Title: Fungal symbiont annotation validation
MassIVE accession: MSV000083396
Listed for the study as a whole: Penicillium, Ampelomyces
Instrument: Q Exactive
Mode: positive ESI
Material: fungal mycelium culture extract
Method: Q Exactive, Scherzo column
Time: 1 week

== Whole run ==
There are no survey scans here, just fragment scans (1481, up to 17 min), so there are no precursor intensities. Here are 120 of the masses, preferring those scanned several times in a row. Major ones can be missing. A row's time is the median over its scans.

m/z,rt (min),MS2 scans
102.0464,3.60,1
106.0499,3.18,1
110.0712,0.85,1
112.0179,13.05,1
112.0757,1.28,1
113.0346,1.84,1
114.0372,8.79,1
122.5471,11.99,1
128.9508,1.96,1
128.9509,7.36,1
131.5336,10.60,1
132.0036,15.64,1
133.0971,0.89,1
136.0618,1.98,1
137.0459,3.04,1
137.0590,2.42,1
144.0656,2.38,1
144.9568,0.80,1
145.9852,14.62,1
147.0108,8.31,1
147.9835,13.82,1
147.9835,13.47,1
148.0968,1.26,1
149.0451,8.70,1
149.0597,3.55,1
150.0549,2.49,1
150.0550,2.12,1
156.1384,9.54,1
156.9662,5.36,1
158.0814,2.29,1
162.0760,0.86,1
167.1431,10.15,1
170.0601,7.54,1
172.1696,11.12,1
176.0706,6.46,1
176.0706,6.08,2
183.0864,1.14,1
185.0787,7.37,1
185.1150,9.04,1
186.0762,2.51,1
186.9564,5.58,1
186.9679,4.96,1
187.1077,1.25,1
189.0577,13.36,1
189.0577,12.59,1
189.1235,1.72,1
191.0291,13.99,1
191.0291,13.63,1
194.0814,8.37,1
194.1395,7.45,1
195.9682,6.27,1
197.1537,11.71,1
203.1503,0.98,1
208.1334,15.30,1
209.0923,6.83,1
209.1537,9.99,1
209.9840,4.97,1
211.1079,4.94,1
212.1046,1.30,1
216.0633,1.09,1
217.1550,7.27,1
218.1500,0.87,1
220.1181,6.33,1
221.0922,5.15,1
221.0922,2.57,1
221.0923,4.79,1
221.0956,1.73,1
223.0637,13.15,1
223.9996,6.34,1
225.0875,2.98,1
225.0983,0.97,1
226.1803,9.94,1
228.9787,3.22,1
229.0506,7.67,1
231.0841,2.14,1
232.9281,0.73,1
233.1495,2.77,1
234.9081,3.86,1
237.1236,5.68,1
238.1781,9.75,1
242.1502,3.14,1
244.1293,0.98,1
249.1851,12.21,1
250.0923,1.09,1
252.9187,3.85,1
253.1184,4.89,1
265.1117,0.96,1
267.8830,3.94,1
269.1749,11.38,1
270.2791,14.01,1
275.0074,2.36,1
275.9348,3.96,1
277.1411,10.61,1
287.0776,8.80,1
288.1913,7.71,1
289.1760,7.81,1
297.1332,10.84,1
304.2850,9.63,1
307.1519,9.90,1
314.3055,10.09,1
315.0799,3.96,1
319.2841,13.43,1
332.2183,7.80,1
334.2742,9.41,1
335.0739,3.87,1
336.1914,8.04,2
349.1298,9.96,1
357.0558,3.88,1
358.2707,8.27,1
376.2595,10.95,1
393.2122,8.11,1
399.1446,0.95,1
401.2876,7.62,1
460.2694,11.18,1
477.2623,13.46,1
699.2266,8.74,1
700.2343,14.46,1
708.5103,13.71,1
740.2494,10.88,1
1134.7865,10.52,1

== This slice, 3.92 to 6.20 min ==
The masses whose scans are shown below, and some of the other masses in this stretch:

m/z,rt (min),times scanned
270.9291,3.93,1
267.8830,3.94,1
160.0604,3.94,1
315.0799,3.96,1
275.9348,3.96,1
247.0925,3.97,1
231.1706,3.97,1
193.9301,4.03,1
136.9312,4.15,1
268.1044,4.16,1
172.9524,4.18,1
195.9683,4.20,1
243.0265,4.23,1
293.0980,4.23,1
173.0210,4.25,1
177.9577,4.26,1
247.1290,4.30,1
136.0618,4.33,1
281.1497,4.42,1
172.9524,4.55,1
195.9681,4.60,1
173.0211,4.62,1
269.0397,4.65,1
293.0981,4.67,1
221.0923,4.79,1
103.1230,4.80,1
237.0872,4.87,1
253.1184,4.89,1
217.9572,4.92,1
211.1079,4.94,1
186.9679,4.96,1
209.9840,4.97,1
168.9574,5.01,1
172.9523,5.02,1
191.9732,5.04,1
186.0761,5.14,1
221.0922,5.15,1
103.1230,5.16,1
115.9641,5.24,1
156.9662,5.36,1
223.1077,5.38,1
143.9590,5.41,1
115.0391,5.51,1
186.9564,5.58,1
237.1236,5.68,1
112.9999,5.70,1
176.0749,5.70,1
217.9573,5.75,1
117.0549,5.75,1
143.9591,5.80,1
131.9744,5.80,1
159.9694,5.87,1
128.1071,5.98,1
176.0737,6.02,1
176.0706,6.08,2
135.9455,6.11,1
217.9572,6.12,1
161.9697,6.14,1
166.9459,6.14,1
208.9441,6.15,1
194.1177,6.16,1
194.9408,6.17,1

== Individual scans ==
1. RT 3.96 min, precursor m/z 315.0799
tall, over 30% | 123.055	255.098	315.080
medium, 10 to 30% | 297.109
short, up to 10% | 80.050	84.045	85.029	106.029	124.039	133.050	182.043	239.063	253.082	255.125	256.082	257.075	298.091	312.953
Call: Composition C10H16N2NaO8+; not identified further. This ion alone may not settle the call. Confidence 0.95.
Peak formulas, by exact mass:
- 315.080 C10H16N2NaO8+ (precursor)
- 257.075 C8H14N2NaO6+ (loss of C2H2O2)
- 182.043 C6H9NNaO4+
- 124.039 C6H6NO2+
- 123.055 C6H7N2O+

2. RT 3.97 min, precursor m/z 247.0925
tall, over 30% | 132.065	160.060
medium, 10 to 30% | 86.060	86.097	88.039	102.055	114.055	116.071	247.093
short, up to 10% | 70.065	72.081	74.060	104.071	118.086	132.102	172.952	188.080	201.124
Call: Composition C9H15N2O6+; not identified further. Confidence 1.00.
Chance of each structure:
- O=C(O)CN(CO)CCN(CC(=O)O)CC(=O)O as [M+H-H2O]+ 0.17
- C=[N+](CCN(CC(=O)O)CC(=O)O)CC(=O)O as [M]+ 0.06
- not listed 0.77
Peak formulas, by exact mass:
- 247.093 C9H15N2O6+ (precursor)
- 160.060 C6H10NO4+ (loss of C3H5NO2)
- 132.102 C6H14NO2+
- 132.065 C5H10NO3+
- 116.071 C5H10NO2+
- 114.055 C5H8NO2+
- 104.071 C4H10NO2+
- 102.055 C4H8NO2+
- 88.039 C3H6NO2+
- 86.097 C5H12N+
- 86.060 C4H8NO+
- 74.060 C3H8NO+
- 72.081 C4H10N+
- 70.065 C4H8N+

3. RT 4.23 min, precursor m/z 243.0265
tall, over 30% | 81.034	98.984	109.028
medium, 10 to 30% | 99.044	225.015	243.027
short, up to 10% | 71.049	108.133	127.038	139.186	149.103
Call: Composition C6H12O8P+; not identified further. Confidence 1.00.
Peak formulas, by exact mass:
- 243.027 C6H12O8P+ (precursor)
- 225.015 C6H10O7P+ (loss of H2O)
- 127.038 C6H7O3+
- 109.028 C6H5O2+
- 99.044 C5H7O2+
- 98.984 H4O4P+
- 81.034 C5H5O+
- 71.049 C4H7O+

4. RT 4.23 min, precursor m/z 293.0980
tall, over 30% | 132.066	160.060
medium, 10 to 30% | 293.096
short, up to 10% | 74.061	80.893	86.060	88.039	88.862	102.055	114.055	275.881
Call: [M+H]+ of EDTA (C10H16N2O8); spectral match. O=C(O)CN(CCN(CC(=O)O)CC(=O)O)CC(=O)O.
Peak formulas, by exact mass:
- 293.096 C10H17N2O8+ (precursor)
- 160.060 C6H10NO4+ from *CCN(CC(=O)O)CC(=O)O
- 132.066 C5H10NO3+
- 114.055 C5H8NO2+
- 102.055 C4H8NO2+
- 88.039 C3H6NO2+
- 86.060 C4H8NO+
- 74.061 C3H8NO+

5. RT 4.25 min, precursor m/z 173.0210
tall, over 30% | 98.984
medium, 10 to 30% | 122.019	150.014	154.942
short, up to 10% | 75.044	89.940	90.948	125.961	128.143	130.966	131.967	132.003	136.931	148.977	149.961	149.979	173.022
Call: Likely formula C3H9O6P ([M+H]+, ion C3H10O6P+). Confidence 0.99.
Chance of each structure for C3H9O6P [M+H]+:
- Glycerol 3-phosphate, O=P(O)(O)OCC(O)CO 0.26
- Glycerol 2-phosphate, O=P(O)(O)OC(CO)CO 0.11
- 1,1-dihydroxypropan-2-yl dihydrogen phosphate, CC(OP(=O)(O)O)C(O)O 0.06
- 1,2-dihydroxypropyl dihydrogen phosphate, CC(O)C(O)OP(=O)(O)O 0.06
- not listed 0.51
Peak formulas, by exact mass:
- 173.022 C3H10O6P+ (precursor)
- 98.984 H4O4P+ (loss of C3H6O2)

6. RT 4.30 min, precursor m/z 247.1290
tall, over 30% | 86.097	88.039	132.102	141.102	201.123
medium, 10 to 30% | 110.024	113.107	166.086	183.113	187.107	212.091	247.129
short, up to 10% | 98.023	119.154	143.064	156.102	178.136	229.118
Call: Tentative: aspartylleucine (C10H18N2O5, [M+H]+), CC(C)CC(NC(=O)C(N)CC(=O)O)C(=O)O, or a close isomer. (Organic acids and derivatives / Carboxylic acids and derivatives).
Peak formulas, by exact mass:
- 247.129 C10H19N2O5+ (precursor)
- 229.118 C10H17N2O4+ (loss of H2O)
- 212.091 C10H14NO4+ (loss of H2O + NH3)
- 201.123 C9H17N2O3+ (loss of CH2O2)
- 187.107 C8H15N2O3+ (loss of C2H4O2)
- 183.113 C9H15N2O2+ (loss of CH2O2 + H2O)
- 166.086 C9H12NO2+
- 156.102 C8H14NO2+ (loss of C2H5NO3)
- 141.102 C7H13N2O+
- 132.102 C6H14NO2+
- 113.107 C6H13N2+
- 110.024 C5H4NO2+
- 98.023 C4H4NO2+
- 88.039 C3H6NO2+
- 86.097 C5H12N+

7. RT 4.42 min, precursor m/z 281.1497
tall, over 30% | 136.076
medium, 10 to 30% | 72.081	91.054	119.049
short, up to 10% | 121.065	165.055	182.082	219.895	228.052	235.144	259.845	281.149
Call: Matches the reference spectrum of Tyrosyl-Valine. Formula C14H20N2O4, ion [M+H]+, structure CC(C)C(NC(=O)C(N)Cc1ccc(O)cc1)C(=O)O.
Peak formulas, by exact mass:
- 281.149 C14H21N2O4+ (precursor)
- 235.144 C13H19N2O2+ (loss of CH2O2)
- 182.082 C9H12NO3+ (loss of C5H9NO)
- 165.055 C9H9O3+
- 136.076 C8H10NO+ tyrosine immonium
- 121.065 C8H9O+
- 119.049 C8H7O+
- 91.054 C7H7+ benzyl/tropylium
- 72.081 C4H10N+ valine immonium

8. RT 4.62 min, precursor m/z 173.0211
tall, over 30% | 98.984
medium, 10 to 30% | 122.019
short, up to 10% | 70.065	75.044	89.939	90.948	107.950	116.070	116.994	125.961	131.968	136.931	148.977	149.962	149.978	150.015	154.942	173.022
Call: Likely formula C3H9O6P ([M+H]+, ion C3H10O6P+). Confidence 0.99.
Chance of each structure for C3H9O6P [M+H]+:
- Glycerol 3-phosphate, O=P(O)(O)OCC(O)CO 0.26
- Glycerol 2-phosphate, O=P(O)(O)OC(CO)CO 0.11
- 1,1-dihydroxypropan-2-yl dihydrogen phosphate, CC(OP(=O)(O)O)C(O)O 0.06
- 1,2-dihydroxypropyl dihydrogen phosphate, CC(O)C(O)OP(=O)(O)O 0.06
- not listed 0.51
Peak formulas, by exact mass:
- 173.022 C3H10O6P+ (precursor)
- 98.984 H4O4P+ (loss of C3H6O2)

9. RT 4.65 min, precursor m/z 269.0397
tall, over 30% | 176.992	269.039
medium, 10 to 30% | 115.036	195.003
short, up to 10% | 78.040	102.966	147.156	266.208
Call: Likely formula C6H15O8P ([M+Na]+, ion C6H15NaO8P+). Confidence 0.97.
Chance of each structure for C6H15O8P [M+Na]+:
- glycero-3-phospho-(1'-glycerol), O=P(O)(OCC(O)CO)OCC(O)CO 0.51
- bis(1,3-dihydroxypropan-2-yl) hydrogen phosphate, O=P(O)(OC(CO)CO)OC(CO)CO 0.07
- O=P(O)(OCC(O)CO)OC(CO)CO 0.04
- not listed 0.38
Peak formulas, by exact mass:
- 269.039 C6H15NaO8P+ (precursor)
- 195.003 C3H9NaO6P+ (loss of C3H6O2)
- 176.992 C3H7NaO5P+ (loss of C3H8O3)
- 115.036 C3H8NaO3+

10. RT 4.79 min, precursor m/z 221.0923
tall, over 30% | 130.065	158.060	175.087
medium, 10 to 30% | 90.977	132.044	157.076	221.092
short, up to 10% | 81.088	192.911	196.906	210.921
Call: Likely formula C11H12N2O3 ([M+H]+, ion C11H13N2O3+). Confidence 0.95.
Chance of each structure for C11H12N2O3 [M+H]+:
- Oxindolylalanine, NC(CC1C(=O)Nc2ccccc21)C(=O)O 0.50
- O=C(O)C1CC2c3ccccc3NOC2N1 0.04
- 2-(3-amino-2-oxo-3,4-dihydro-1H-quinolin-4-yl)acetic acid, NC1C(=O)Nc2ccccc2C1CC(=O)O 0.04
- O=C(O)C1CC2(O)c3ccccc3NC2N1 0.03
- not listed 0.39
Peak formulas, by exact mass:
- 221.092 C11H13N2O3+ (precursor)
- 175.087 C10H11N2O+ (loss of CH2O2)
- 158.060 C10H8NO+ (loss of CH5NO2)
- 157.076 C10H9N2+ (loss of CH2O2 + H2O)
- 132.044 C8H6NO+ (loss of C3H7NO2)
- 130.065 C9H8N+ (loss of C2H5NO3)

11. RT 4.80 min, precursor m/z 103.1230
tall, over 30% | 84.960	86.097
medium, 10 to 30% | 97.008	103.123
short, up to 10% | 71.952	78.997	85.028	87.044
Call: Likely formula C5H14N2 ([M+H]+, ion C5H15N2+). Confidence 1.00. Likely class: Organonitrogen compounds.
Chance of each structure for C5H14N2 [M+H]+:
- Cadaverine, NCCCCCN 0.32
- Dimethylaminopropylamine, CN(C)CCCN 0.06
- not listed 0.62
Peak formulas, by exact mass:
- 103.123 C5H15N2+ (precursor)
- 86.097 C5H12N+ (loss of NH3)

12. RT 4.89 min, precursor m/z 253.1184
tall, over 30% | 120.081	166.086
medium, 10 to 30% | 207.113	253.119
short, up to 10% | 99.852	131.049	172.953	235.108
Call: [M+H]+ of C12H16N2O4: Ser-phe, NC(CO)C(=O)NC(Cc1ccccc1)C(=O)O, or an isomer much like it. Confidence 0.91. Likely class: Carboxylic acids and derivatives.
Peak formulas, by exact mass:
- 253.119 C12H17N2O4+ (precursor)
- 235.108 C12H15N2O3+ (loss of H2O)
- 207.113 C11H15N2O2+ (loss of CH2O2)
- 166.086 C9H12NO2+ (loss of C3H5NO2)
- 120.081 C8H10N+

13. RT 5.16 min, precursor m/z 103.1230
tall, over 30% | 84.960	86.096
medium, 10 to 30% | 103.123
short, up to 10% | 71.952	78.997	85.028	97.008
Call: Likely formula C5H14N2 ([M+H]+, ion C5H15N2+). Confidence 1.00. Likely class: Organonitrogen compounds.
Chance of each structure for C5H14N2 [M+H]+:
- Cadaverine, NCCCCCN 0.32
- Dimethylaminopropylamine, CN(C)CCCN 0.06
- not listed 0.62
Peak formulas, by exact mass:
- 103.123 C5H15N2+ (precursor)
- 86.096 C5H12N+ (loss of NH3)

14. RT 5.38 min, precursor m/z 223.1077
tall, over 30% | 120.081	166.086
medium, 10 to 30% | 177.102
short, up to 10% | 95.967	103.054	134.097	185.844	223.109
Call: [M+H]+ of C11H14N2O3: Glycyl-phenylalanine, NCC(=O)NC(Cc1ccccc1)C(=O)O, or an isomer much like it. Confidence 0.93. Likely class: Carboxylic acids and derivatives.
Peak formulas, by exact mass:
- 223.109 C11H15N2O3+ (precursor)
- 177.102 C10H13N2O+ (loss of CH2O2)
- 166.086 C9H12NO2+ (loss of C2H3NO)
- 120.081 C8H10N+

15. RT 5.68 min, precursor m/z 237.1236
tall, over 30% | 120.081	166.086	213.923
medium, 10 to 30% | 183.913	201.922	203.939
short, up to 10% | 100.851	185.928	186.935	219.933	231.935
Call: Likely formula C12H16N2O3 ([M+H]+, ion C12H17N2O3+). Confidence 0.95.
Chance of each structure for C12H16N2O3 [M+H]+:
- Ala-phe, CC(N)C(=O)NC(Cc1ccccc1)C(=O)O 0.32
- beta-Ala-Phe, NCCC(=O)NC(Cc1ccccc1)C(=O)O 0.04
- not listed 0.64
Peak formulas, by exact mass:
- 166.086 C9H12NO2+ (loss of C3H5NO)
- 120.081 C8H10N+

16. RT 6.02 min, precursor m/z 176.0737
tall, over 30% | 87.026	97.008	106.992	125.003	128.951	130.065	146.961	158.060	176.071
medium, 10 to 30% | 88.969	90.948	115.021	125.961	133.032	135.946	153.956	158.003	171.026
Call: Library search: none. Formula: undetermined.

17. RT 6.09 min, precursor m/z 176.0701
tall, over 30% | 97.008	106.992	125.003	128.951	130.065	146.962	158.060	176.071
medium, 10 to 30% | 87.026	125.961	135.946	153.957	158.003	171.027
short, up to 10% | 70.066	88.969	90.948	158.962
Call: Composition C10H10NO2+; not identified further. Some main peaks are unassigned, so the spectrum may be mixed.

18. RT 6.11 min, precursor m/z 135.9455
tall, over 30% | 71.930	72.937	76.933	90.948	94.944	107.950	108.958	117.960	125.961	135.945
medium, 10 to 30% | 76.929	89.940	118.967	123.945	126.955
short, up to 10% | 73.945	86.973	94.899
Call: Reads as inorganic or metal-containing ion. Confidence 0.80.

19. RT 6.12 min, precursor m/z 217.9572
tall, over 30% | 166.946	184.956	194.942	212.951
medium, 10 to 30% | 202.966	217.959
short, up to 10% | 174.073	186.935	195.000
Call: Reads as inorganic or metal-containing ion. Confidence 0.80.

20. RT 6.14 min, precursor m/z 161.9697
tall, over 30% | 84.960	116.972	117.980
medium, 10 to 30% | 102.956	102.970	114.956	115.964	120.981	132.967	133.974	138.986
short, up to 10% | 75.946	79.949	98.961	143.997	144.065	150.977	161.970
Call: Reads as inorganic or metal-containing ion. Confidence 0.80.

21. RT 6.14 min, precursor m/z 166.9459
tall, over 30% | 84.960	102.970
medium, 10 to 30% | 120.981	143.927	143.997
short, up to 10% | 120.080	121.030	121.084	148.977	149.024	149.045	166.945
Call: Reads as inorganic or metal-containing ion. Confidence 0.80.

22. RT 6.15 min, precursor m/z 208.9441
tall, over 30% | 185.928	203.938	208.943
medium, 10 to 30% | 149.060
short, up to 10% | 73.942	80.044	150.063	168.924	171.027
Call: Reads as inorganic or metal-containing ion. Confidence 0.80.

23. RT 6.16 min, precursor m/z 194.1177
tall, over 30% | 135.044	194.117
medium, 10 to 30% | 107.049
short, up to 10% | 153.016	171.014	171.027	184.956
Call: [M]+ of C11H16NO2; a weak lead is (4-carboxyphenyl)methyl-trimethylazanium, C[N+](C)(C)Cc1ccc(C(=O)O)cc1 or something close to it. Confidence 0.52.
Chance of each structure for C11H16NO2 [M]+:
- (4-carboxyphenyl)methyl-trimethylazanium, C[N+](C)(C)Cc1ccc(C(=O)O)cc1 0.34
- (3-carboxyphenyl)methyl-trimethylazanium, C[N+](C)(C)Cc1cccc(C(=O)O)c1 0.06
- not listed 0.60
Peak formulas, by exact mass:
- 194.117 C11H16NO2+ (precursor)
- 135.044 C8H7O2+ (loss of C3H9N)
- 107.049 C7H7O+ (loss of C4H9NO)

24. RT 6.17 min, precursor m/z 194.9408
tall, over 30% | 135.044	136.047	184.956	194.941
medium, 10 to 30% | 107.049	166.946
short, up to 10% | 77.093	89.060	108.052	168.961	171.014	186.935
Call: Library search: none. Formula: undetermined. Neutral losses: CO to 166.946.

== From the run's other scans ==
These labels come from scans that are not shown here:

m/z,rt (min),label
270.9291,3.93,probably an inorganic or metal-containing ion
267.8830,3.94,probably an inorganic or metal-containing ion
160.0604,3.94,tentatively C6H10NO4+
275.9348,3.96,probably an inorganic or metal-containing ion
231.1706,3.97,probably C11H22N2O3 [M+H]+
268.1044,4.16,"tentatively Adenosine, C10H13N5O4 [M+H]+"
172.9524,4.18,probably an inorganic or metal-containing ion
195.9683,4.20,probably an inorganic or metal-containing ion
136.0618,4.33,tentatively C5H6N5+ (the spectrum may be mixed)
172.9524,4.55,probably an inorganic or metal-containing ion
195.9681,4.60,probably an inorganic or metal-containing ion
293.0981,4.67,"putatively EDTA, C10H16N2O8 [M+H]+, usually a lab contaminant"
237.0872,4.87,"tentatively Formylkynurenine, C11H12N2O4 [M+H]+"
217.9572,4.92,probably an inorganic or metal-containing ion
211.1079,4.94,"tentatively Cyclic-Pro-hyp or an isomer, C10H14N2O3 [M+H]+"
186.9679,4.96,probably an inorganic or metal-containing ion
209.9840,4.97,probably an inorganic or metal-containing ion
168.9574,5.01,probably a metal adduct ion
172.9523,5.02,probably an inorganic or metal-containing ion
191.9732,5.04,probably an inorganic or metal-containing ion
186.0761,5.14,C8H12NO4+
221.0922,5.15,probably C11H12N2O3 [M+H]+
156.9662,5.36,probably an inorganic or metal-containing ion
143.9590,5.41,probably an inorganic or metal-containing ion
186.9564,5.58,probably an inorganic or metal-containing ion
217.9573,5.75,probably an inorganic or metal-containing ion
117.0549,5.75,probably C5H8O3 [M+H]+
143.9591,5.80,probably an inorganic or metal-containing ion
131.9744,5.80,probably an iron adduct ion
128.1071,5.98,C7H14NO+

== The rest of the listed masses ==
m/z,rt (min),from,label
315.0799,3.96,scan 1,probably C10H16N2NaO8+
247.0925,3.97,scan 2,C9H15N2O6+
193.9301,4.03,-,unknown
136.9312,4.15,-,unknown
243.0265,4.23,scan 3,C6H12O8P+
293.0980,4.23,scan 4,"putatively EDTA, C10H16N2O8 [M+H]+, usually a lab contaminant"
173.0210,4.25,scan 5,probably C3H9O6P [M+H]+
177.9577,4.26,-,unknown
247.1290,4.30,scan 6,"tentatively aspartylleucine or an isomer, C10H18N2O5 [M+H]+"
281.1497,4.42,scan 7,"putatively Tyrosyl-Valine, C14H20N2O4 [M+H]+"
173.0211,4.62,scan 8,probably C3H9O6P [M+H]+
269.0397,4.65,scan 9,probably C6H15O8P [M+Na]+
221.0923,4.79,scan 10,probably C11H12N2O3 [M+H]+
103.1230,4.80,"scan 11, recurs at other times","probably C5H14N2 [M+H]+ (perhaps background, or a peak's tail)"
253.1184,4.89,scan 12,"Ser-phe or an isomer, C12H16N2O4 [M+H]+"
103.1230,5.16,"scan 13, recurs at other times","probably C5H14N2 [M+H]+ (perhaps background, or a peak's tail)"
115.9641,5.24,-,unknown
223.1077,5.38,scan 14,"Glycyl-phenylalanine or an isomer, C11H14N2O3 [M+H]+"
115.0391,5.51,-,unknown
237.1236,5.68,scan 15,probably C12H16N2O3 [M+H]+
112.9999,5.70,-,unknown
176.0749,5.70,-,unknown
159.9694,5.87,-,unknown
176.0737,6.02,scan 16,unknown
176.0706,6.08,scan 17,probably C10H10NO2+ (the spectrum may be mixed)
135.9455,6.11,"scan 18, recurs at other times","probably an inorganic or metal-containing ion (perhaps background, or a peak's tail)"
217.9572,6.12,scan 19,probably an inorganic or metal-containing ion
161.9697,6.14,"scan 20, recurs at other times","probably an inorganic or metal-containing ion (perhaps background, or a peak's tail)"
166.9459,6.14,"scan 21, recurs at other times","probably an inorganic or metal-containing ion (perhaps background, or a peak's tail)"
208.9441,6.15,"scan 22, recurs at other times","probably an inorganic or metal-containing ion (perhaps background, or a peak's tail)"
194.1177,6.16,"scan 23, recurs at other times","tentatively (4-carboxyphenyl)methyl-trimethylazanium or an isomer, C11H16NO2 [M]+, usually a lab contaminant (perhaps background, or a peak's tail)"
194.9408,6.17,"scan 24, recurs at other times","unknown (perhaps background, or a peak's tail)"